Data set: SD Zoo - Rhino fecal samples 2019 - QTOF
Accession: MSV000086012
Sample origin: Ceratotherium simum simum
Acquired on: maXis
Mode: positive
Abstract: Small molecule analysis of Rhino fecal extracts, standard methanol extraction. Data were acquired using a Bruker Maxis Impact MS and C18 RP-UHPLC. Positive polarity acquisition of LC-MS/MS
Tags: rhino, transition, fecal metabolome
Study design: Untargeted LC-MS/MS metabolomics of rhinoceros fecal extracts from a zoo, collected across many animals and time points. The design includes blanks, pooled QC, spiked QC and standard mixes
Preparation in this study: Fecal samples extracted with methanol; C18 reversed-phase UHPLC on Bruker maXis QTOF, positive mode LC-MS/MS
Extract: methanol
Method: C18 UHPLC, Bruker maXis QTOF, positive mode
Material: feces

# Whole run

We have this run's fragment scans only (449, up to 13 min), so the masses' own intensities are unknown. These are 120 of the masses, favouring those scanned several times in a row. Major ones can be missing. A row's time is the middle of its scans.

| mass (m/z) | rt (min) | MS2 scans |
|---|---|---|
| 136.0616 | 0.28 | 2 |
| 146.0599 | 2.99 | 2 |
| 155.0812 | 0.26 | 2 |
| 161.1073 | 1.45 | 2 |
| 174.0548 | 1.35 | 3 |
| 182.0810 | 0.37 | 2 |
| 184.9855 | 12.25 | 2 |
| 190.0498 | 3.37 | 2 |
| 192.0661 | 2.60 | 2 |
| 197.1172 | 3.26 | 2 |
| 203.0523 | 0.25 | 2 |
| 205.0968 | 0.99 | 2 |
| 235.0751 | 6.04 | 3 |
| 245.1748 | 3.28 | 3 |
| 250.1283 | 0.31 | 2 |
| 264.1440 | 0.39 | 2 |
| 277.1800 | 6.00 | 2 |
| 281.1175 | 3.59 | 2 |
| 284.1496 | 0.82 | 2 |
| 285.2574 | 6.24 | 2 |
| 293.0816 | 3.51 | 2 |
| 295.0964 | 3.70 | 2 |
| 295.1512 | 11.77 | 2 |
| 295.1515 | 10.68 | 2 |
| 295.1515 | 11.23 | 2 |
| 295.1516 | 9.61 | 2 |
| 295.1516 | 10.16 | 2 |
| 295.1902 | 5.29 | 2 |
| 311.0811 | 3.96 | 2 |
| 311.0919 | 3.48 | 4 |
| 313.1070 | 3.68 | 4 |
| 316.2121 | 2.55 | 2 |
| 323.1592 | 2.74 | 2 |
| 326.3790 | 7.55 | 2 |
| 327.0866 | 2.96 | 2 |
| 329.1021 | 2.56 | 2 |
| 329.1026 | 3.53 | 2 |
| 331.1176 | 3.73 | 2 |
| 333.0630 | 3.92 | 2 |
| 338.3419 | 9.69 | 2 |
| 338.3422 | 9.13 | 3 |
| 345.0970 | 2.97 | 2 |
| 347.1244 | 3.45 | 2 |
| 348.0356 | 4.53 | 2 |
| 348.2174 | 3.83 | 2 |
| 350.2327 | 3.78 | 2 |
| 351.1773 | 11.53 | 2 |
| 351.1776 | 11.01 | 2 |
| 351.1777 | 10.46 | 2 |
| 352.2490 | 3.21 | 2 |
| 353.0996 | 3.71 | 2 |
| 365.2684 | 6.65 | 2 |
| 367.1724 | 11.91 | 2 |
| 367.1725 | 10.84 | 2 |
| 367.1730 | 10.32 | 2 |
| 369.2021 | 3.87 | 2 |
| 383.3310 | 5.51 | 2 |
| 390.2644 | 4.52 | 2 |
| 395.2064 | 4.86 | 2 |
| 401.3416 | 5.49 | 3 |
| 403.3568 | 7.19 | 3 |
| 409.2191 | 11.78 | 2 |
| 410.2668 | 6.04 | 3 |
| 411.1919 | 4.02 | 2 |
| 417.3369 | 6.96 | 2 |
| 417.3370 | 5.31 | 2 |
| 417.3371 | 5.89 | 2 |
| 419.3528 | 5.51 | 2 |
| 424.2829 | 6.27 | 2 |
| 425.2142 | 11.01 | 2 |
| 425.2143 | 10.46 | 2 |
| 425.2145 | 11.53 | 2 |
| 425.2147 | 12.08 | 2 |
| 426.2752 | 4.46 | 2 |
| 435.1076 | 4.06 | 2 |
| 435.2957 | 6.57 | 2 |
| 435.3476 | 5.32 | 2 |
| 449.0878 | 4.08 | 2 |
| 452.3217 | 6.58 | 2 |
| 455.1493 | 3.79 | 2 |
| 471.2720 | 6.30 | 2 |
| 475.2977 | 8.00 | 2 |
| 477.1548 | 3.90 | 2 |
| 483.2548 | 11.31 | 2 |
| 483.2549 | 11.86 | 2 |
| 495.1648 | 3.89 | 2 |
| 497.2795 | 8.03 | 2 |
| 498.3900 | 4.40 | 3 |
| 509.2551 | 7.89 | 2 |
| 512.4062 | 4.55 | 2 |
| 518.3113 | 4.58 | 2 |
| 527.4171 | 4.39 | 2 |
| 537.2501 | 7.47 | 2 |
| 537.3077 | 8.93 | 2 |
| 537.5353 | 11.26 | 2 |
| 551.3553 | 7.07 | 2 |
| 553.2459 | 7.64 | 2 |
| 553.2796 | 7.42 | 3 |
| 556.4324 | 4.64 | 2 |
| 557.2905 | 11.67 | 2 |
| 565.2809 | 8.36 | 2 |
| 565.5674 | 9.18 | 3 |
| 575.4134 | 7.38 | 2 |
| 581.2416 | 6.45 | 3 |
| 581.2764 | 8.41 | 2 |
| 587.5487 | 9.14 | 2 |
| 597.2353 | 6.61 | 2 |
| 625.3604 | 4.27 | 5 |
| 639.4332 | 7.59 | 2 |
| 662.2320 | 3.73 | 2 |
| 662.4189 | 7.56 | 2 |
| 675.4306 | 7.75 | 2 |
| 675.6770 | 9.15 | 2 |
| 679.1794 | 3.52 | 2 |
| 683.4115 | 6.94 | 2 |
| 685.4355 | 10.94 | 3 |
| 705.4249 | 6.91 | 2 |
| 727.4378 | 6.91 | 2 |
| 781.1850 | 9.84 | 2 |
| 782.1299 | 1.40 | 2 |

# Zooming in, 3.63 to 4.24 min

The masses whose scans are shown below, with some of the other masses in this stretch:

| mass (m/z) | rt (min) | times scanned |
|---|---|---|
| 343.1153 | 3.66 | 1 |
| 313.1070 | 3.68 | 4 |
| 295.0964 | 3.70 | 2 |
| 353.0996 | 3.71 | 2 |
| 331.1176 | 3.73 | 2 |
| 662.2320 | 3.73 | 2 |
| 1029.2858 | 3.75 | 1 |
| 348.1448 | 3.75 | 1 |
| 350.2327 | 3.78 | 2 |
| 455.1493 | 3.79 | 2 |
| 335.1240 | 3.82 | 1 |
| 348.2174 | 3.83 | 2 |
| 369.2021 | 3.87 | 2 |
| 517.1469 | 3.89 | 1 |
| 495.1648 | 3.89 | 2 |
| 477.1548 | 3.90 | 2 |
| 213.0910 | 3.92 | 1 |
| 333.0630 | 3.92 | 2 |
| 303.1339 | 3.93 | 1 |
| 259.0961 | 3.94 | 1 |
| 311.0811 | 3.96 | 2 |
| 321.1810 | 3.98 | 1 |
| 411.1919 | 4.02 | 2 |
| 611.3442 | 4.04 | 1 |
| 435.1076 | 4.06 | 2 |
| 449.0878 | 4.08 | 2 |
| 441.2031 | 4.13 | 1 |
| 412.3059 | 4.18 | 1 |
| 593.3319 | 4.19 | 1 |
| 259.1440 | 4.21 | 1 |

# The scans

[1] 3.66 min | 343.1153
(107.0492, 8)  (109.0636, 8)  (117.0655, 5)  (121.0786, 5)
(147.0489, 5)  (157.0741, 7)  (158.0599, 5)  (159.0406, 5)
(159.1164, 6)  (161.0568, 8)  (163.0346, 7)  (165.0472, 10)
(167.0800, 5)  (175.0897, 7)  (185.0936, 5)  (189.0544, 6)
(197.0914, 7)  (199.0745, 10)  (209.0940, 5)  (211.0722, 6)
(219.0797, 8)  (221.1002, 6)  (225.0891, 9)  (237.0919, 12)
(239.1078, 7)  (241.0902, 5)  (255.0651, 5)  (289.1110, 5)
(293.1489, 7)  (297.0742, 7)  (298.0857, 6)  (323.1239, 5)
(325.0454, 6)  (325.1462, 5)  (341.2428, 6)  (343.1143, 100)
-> Ion formula probably C17H20NaO6+.

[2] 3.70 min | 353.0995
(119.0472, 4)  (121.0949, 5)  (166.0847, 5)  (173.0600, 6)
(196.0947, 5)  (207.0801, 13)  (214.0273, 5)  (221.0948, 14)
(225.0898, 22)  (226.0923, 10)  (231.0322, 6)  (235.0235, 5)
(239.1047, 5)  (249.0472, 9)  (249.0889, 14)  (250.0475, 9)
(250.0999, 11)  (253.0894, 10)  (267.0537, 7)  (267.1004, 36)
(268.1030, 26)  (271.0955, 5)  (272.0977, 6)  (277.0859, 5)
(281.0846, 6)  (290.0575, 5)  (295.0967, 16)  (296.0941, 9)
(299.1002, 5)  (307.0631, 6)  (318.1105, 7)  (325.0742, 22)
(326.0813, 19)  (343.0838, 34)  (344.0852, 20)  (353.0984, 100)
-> Ion formula probably C18H18NaO6+. A better scan would help confirm this.

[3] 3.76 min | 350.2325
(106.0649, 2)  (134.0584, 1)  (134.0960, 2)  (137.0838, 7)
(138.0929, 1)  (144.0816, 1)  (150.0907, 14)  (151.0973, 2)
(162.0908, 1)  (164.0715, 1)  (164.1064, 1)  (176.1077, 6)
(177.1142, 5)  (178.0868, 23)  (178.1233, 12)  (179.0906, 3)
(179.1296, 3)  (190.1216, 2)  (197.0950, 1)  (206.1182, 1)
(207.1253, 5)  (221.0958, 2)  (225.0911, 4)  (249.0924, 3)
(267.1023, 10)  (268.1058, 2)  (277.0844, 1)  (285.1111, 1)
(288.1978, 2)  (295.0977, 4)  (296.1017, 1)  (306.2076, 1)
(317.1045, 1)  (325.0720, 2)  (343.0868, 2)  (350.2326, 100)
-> Ion formula probably C20H32NO4+. Estimated probability 0.68.
Peaks:
106.0649 C7H8N+
134.0960 C9H12N+
137.0838 C8H11NO+•
150.0907 C9H12NO+
151.0973 C6H15O4+
162.0908 C10H12NO+
164.1064 C10H14NO+
176.1077 C11H14NO+
178.0868 C10H12NO2+
178.1233 C11H16NO+
190.1216 C12H16NO+
207.1253 C12H17NO2+•
306.2076 C18H28NO3+ (loss of C2H4O)
350.2326 C20H32NO4+ (precursor)

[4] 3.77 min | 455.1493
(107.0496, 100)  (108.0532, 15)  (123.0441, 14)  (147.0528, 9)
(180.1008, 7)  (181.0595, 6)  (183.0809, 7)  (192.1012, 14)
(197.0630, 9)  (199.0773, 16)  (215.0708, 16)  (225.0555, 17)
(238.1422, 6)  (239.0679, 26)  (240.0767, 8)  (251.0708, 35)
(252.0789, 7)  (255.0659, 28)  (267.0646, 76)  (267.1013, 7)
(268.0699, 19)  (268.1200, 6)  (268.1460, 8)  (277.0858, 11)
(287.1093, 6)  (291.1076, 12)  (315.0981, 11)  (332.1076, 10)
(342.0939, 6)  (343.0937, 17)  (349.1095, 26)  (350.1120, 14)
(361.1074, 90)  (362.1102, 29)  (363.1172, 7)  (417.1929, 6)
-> Likely formula C28H22O6 ([M+H]+, ion C28H23O6+). Estimated probability 0.97.
Peaks:
107.0496 C7H7O+
123.0441 C7H7O2+
183.0809 C13H11O+
215.0708 C13H11O3+
225.0555 C14H9O3+
251.0708 C16H11O3+
255.0659 C15H11O4+
267.0646 C16H11O4+
267.1013 C17H15O3+
277.0858 C18H13O3+
361.1074 C22H17O5+ (loss of C6H6O)
Structure candidates for C28H22O6 [M+H]+, most likely first:
Ampelopsin F, Oc1ccc(C2c3c(O)cc(O)cc3C3c4c(O)cc(O)cc4C2C3c2ccc(O)cc2)cc1: 0.12
Oc1ccc(CC2=C(c3cc(O)cc(O)c3)C(c3ccc(O)cc3)c3c(O)cc(O)cc32)cc1: 0.07
Pallidol, Oc1ccc(C2c3c(O)cc(O)cc3C3C(c4ccc(O)cc4)c4c(O)cc(O)cc4C23)cc1: 0.04
Ampelopsin D, Oc1ccc(C=C2c3cc(O)cc(O)c3C(c3cc(O)cc(O)c3)C2c2ccc(O)cc2)cc1: 0.03
something else: 0.74

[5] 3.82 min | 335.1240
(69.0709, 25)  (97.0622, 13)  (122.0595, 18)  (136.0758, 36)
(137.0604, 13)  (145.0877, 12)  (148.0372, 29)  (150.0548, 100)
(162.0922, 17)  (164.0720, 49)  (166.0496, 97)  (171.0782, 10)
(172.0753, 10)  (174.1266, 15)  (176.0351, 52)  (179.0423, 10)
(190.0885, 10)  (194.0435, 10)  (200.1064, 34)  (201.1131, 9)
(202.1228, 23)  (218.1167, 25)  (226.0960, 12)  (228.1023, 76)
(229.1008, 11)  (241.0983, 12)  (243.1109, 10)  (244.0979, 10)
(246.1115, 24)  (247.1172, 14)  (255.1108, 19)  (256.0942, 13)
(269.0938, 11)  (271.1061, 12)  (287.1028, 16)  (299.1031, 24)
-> Composition C16H19N2O6+; not identified further. Estimated probability 0.92.
Peaks:
122.0595 C7H8NO+
136.0758 C8H10NO+
137.0604 C8H9O2+
145.0877 C10H11N+•
150.0548 C8H8NO2+
166.0496 C8H8NO3+
172.0753 C11H10NO+
174.1266 C12H16N+
194.0435 C9H8NO4+
200.1064 C13H14NO+
202.1228 C13H16NO+
218.1167 C13H16NO2+
228.1023 C14H14NO2+
246.1115 C14H16NO3+ (loss of C2H3NO3)
255.1108 C12H17NO5+•
256.0942 C12H16O6+•
271.1061 C15H15N2O3+ (loss of CH2O2 + H2O)
287.1028 C15H15N2O4+ (loss of CH4O2)
299.1031 C16H15N2O4+ (loss of 2 H2O)

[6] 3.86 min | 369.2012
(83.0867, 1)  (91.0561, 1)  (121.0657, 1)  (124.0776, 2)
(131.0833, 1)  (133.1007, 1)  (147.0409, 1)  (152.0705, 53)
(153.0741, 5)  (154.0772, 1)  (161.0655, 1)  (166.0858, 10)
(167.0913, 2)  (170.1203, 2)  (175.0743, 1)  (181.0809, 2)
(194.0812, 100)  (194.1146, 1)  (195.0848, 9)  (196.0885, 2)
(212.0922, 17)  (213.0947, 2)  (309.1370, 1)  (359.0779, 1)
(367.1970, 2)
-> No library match. Tentative formulas, best first: C18H29N2O6+ 0.17. Low-mass fragments fit 152.0705 C8H10NO2+.

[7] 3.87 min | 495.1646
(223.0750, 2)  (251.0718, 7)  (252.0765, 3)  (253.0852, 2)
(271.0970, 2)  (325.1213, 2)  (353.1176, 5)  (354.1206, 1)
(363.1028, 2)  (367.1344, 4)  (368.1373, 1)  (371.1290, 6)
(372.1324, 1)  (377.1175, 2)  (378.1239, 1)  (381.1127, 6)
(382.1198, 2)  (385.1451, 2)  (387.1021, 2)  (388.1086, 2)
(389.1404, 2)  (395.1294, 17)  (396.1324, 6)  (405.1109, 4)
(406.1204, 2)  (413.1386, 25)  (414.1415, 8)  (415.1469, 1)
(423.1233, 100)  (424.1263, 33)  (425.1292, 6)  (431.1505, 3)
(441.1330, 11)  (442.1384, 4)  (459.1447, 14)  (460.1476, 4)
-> Ion formula probably C27H27O9+. Estimated probability 0.52.
Peaks:
353.1176 C24H17O3+
367.1344 C25H19O3+
371.1290 C24H19O4+
381.1127 C25H17O4+
405.1109 C27H17O4+
413.1386 C26H21O5+
423.1233 C27H19O5+
441.1330 C27H21O6+ (loss of 3 H2O)
459.1447 C27H23O7+ (loss of 2 H2O)

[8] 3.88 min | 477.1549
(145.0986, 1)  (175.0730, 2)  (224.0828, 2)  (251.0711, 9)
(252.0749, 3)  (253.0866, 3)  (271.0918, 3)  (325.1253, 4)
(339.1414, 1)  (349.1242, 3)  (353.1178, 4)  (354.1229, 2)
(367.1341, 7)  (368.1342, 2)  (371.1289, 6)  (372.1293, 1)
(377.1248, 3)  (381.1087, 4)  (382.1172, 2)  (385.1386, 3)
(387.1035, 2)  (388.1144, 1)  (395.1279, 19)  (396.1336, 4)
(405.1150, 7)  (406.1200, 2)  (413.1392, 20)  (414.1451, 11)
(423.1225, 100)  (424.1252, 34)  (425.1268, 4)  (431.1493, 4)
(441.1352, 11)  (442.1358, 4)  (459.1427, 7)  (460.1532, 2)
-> Likely formula C27H24O8 ([M+H]+, ion C27H25O8+). Estimated probability 0.87.
Peaks:
251.0711 C16H11O3+
353.1178 C24H17O3+
367.1341 C25H19O3+
371.1289 C24H19O4+
395.1279 C26H19O4+
413.1392 C26H21O5+ (loss of CH2O2 + H2O)
414.1451 C26H22O5+•
423.1225 C27H19O5+ (loss of 3 H2O)
459.1427 C27H23O7+ (loss of H2O)

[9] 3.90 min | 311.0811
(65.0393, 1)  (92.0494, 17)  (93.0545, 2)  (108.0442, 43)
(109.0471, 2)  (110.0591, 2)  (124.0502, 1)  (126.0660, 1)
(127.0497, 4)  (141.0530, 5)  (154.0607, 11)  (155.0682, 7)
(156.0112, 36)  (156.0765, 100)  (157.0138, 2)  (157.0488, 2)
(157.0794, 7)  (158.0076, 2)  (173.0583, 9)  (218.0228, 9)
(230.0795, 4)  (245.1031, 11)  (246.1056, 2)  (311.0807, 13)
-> Likely Sulfadimethoxine, COc1cc(NS(=O)(=O)c2ccc(N)cc2)nc(OC)n1 (C12H14N4O4S, [M+H]+). Estimated probability 0.79. Class: Benzene and substituted derivatives.
Peaks:
92.0494 C6H6N+
108.0442 C6H6NO+
154.0607 C6H8N3O2+
156.0112 C6H6NO2S+
156.0765 C6H10N3O2+
218.0228 C6H8N3O4S+ (loss of C6H7N)
245.1031 C12H13N4O2+ (loss of H2O2S)
311.0807 C12H15N4O4S+ (precursor)
Structure candidates for C12H14N4O4S [M+H]+, most likely first:
Sulfadimethoxine, COc1cc(NS(=O)(=O)c2ccc(N)cc2)nc(OC)n1: 0.79
sulphamoprine, COc1cc(OC)nc(NS(=O)(=O)c2ccc(N)cc2)n1: 0.09
Sulfadoxine, COc1ncnc(NS(=O)(=O)c2ccc(N)cc2)c1OC: 0.05
something else: 0.07

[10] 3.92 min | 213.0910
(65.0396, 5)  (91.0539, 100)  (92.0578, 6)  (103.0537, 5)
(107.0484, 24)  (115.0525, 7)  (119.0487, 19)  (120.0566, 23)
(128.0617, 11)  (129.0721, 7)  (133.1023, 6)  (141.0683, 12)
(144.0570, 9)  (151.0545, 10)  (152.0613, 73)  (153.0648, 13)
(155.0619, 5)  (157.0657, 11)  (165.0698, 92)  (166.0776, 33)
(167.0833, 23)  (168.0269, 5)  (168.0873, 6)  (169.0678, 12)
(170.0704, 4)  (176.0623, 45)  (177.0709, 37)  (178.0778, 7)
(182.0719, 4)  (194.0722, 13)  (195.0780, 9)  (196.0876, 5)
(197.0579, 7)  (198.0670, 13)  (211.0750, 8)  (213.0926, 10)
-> Likely formula C14H12O2 ([M+H]+, ion C14H13O2+). Estimated probability 0.90.
Peaks:
91.0539 C7H7+
103.0537 C8H7+
107.0484 C7H7O+
119.0487 C8H7O+ (loss of C6H6O)
120.0566 C8H8O+•
128.0617 C10H8+•
151.0545 C12H7+ (loss of C2H6O2)
152.0613 C12H8+•
165.0698 C13H9+ (loss of CH4O2)
166.0776 C13H10+•
176.0623 C14H8+•
194.0722 C14H10O+•
198.0670 C13H10O2+•
213.0926 C14H13O2+ (precursor)
Structure candidates for C14H12O2 [M+H]+, most likely first:
3-[(E)-2-(4-hydroxyphenyl)ethenyl]phenol, Oc1ccc(C=Cc2cccc(O)c2)cc1: 0.08
stilbene-4,4'-diol, Oc1ccc(C=Cc2ccc(O)cc2)cc1: 0.07
something else: 0.85

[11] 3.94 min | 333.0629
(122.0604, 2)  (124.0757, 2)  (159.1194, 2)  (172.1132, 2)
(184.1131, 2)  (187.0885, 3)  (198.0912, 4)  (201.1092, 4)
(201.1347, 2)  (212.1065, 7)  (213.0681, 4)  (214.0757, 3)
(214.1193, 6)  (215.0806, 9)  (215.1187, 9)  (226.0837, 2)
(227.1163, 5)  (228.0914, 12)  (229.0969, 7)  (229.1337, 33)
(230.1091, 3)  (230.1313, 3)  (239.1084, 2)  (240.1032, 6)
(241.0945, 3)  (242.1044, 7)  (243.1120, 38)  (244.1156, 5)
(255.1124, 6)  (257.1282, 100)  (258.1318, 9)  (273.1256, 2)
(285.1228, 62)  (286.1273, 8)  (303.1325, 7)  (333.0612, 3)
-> Comes out with scan 9, and together they fit one molecule, C12H14N4O4S, as [M+H]+ there and [M+Na]+ here. That would make the ion C12H14N4NaO4S+.

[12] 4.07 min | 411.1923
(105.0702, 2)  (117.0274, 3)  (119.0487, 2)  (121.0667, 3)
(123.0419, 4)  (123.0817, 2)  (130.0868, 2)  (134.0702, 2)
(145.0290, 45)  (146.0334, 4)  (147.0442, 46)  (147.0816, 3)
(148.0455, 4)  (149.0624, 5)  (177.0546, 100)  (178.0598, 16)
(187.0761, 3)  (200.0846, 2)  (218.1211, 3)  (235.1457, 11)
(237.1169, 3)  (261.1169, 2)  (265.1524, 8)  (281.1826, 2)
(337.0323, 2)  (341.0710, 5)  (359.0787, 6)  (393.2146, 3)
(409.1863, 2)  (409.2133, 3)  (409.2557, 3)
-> Likely COc1cc(C=CC(=O)NCCCCNC(=O)C=Cc2ccc(O)cc2)ccc1O (C23H26N2O5, [M+H]+). Estimated probability 0.74. Class: Cinnamic acids and derivatives. A better scan would help confirm this.
Peaks:
145.0290 C9H5O2+
147.0442 C9H7O2+ coumaroyl acylium
177.0546 C10H9O3+ feruloyl acylium
Structure candidates for C23H26N2O5 [M+H]+, most likely first:
COc1cc(C=CC(=O)NCCCCNC(=O)C=Cc2ccc(O)cc2)ccc1O: 0.74
something else: 0.26

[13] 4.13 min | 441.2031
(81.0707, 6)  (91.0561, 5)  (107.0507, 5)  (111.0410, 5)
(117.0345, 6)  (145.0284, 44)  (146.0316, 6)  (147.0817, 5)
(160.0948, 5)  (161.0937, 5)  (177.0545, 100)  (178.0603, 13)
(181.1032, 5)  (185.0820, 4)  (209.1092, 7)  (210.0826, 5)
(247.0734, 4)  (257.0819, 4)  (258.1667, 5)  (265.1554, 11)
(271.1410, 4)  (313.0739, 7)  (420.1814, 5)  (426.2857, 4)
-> [M+H]+ of C24H28N2O6; probably Diferuloyl putrescine, COc1cc(C=CC(=O)NCCCCNC(=O)C=Cc2ccc(O)c(OC)c2)ccc1O or a near isomer. A better scan would help confirm this. Estimated probability 0.76.
Peaks:
81.0707 C6H9+
145.0284 C9H5O2+
177.0545 C10H9O3+
265.1554 C14H21N2O3+
Structure candidates for C24H28N2O6 [M+H]+, most likely first:
Diferuloyl putrescine, COc1cc(C=CC(=O)NCCCCNC(=O)C=Cc2ccc(O)c(OC)c2)ccc1O: 0.42
COc1cc(C=CC(=O)N(CCCCN)C(=O)C=Cc2ccc(O)c(OC)c2)ccc1O: 0.08
COc1cc(C=CC(=O)C(N)CCC(N)C(=O)C=Cc2ccc(O)c(OC)c2)ccc1O: 0.03
something else: 0.47

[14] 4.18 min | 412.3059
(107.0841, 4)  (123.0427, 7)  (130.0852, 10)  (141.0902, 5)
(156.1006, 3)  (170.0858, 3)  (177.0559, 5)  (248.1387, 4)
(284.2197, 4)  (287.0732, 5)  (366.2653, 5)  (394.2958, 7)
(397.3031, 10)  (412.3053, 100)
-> Ion formula probably C23H42NO5+.

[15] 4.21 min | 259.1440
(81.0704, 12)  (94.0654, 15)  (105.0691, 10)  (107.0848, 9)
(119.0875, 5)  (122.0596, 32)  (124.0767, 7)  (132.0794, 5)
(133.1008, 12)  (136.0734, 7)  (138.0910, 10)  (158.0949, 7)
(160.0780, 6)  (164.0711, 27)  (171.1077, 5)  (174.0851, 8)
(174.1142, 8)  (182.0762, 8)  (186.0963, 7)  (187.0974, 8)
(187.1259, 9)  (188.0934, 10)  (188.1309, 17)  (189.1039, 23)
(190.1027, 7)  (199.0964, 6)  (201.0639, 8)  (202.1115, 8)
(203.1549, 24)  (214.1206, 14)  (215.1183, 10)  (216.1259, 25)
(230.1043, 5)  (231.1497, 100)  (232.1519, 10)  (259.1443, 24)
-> Ion formula probably C15H19N2O2+. Estimated probability 0.60.
Peaks:
81.0704 C6H9+
94.0654 C6H8N+
105.0691 C8H9+
107.0848 C8H11+
122.0596 C7H8NO+
133.1008 C10H13+
138.0910 C8H12NO+
164.0711 C9H10NO2+ (loss of C6H9N)
188.1309 C12H16N2+•
203.1549 C13H19N2+ (loss of C2O2)
215.1183 C13H15N2O+ (loss of C2H4O)
216.1259 C13H16N2O+•
231.1497 C14H19N2O+ (loss of CO)
259.1443 C15H19N2O2+ (precursor)

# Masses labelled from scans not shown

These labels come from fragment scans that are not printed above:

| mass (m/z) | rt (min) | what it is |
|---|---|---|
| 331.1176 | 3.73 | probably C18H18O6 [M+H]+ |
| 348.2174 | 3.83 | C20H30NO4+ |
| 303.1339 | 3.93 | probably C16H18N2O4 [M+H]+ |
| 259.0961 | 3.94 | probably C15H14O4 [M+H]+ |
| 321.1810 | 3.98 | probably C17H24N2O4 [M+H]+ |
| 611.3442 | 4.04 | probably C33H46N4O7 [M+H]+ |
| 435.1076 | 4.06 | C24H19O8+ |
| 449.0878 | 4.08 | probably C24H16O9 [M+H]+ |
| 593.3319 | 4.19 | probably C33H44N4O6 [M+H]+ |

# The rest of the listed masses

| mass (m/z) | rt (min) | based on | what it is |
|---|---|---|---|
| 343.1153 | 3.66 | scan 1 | tentatively C17H20NaO6+ |
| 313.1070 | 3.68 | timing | probably [M+H-H2O]+ of the molecule that gives 331.1176 (C18H18O6) |
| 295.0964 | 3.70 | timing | probably [M+H-2H2O]+ of the molecule that gives 331.1176 (C18H18O6) |
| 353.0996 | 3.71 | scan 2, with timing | probably [M+Na]+ of the molecule that gives 331.1176 (C18H18O6) |
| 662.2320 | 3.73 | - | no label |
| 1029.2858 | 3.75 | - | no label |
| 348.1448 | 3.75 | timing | probably [M+NH4]+ of the molecule that gives 331.1176 (C18H18O6) |
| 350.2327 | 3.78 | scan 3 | tentatively C20H32NO4+ |
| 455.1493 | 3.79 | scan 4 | probably C28H22O6 [M+H]+ |
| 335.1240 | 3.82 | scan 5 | C16H19N2O6+ |
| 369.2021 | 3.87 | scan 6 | no label |
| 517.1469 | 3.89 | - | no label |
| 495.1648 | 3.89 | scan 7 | tentatively C27H27O9+ |
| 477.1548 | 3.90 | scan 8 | probably C27H24O8 [M+H]+ |
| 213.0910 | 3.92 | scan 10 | probably C14H12O2 [M+H]+ |
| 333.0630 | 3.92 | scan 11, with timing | probably [M+Na]+ of the molecule that gives 311.0811 (likely Sulfadimethoxine), often an added standard |
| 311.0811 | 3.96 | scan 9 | likely Sulfadimethoxine, C12H14N4O4S [M+H]+, often an added standard |
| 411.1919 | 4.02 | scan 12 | likely COc1cc(C=CC(=O)NCCCCNC(=O)C=Cc2ccc(O)cc2)ccc1O, C23H26N2O5 [M+H]+ |
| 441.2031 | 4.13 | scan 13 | likely Diferuloyl putrescine or an isomer, C24H28N2O6 [M+H]+ |
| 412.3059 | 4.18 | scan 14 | tentatively C23H42NO5+ |
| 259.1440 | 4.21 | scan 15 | tentatively C15H19N2O2+ |

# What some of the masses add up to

- At 3.73 min, 5 masses probably come from one molecule, C18H18O6: 331.1176 [M+H]+, 353.0996 [M+Na]+, 348.1448 [M+NH4]+, 313.1070 [M+H-H2O]+ and 295.0964 [M+H-2H2O]+.
- At 3.96 min, 2 masses probably come from one molecule, likely Sulfadimethoxine (C12H14N4O4S), often an added standard: 311.0811 [M+H]+ and 333.0630 [M+Na]+.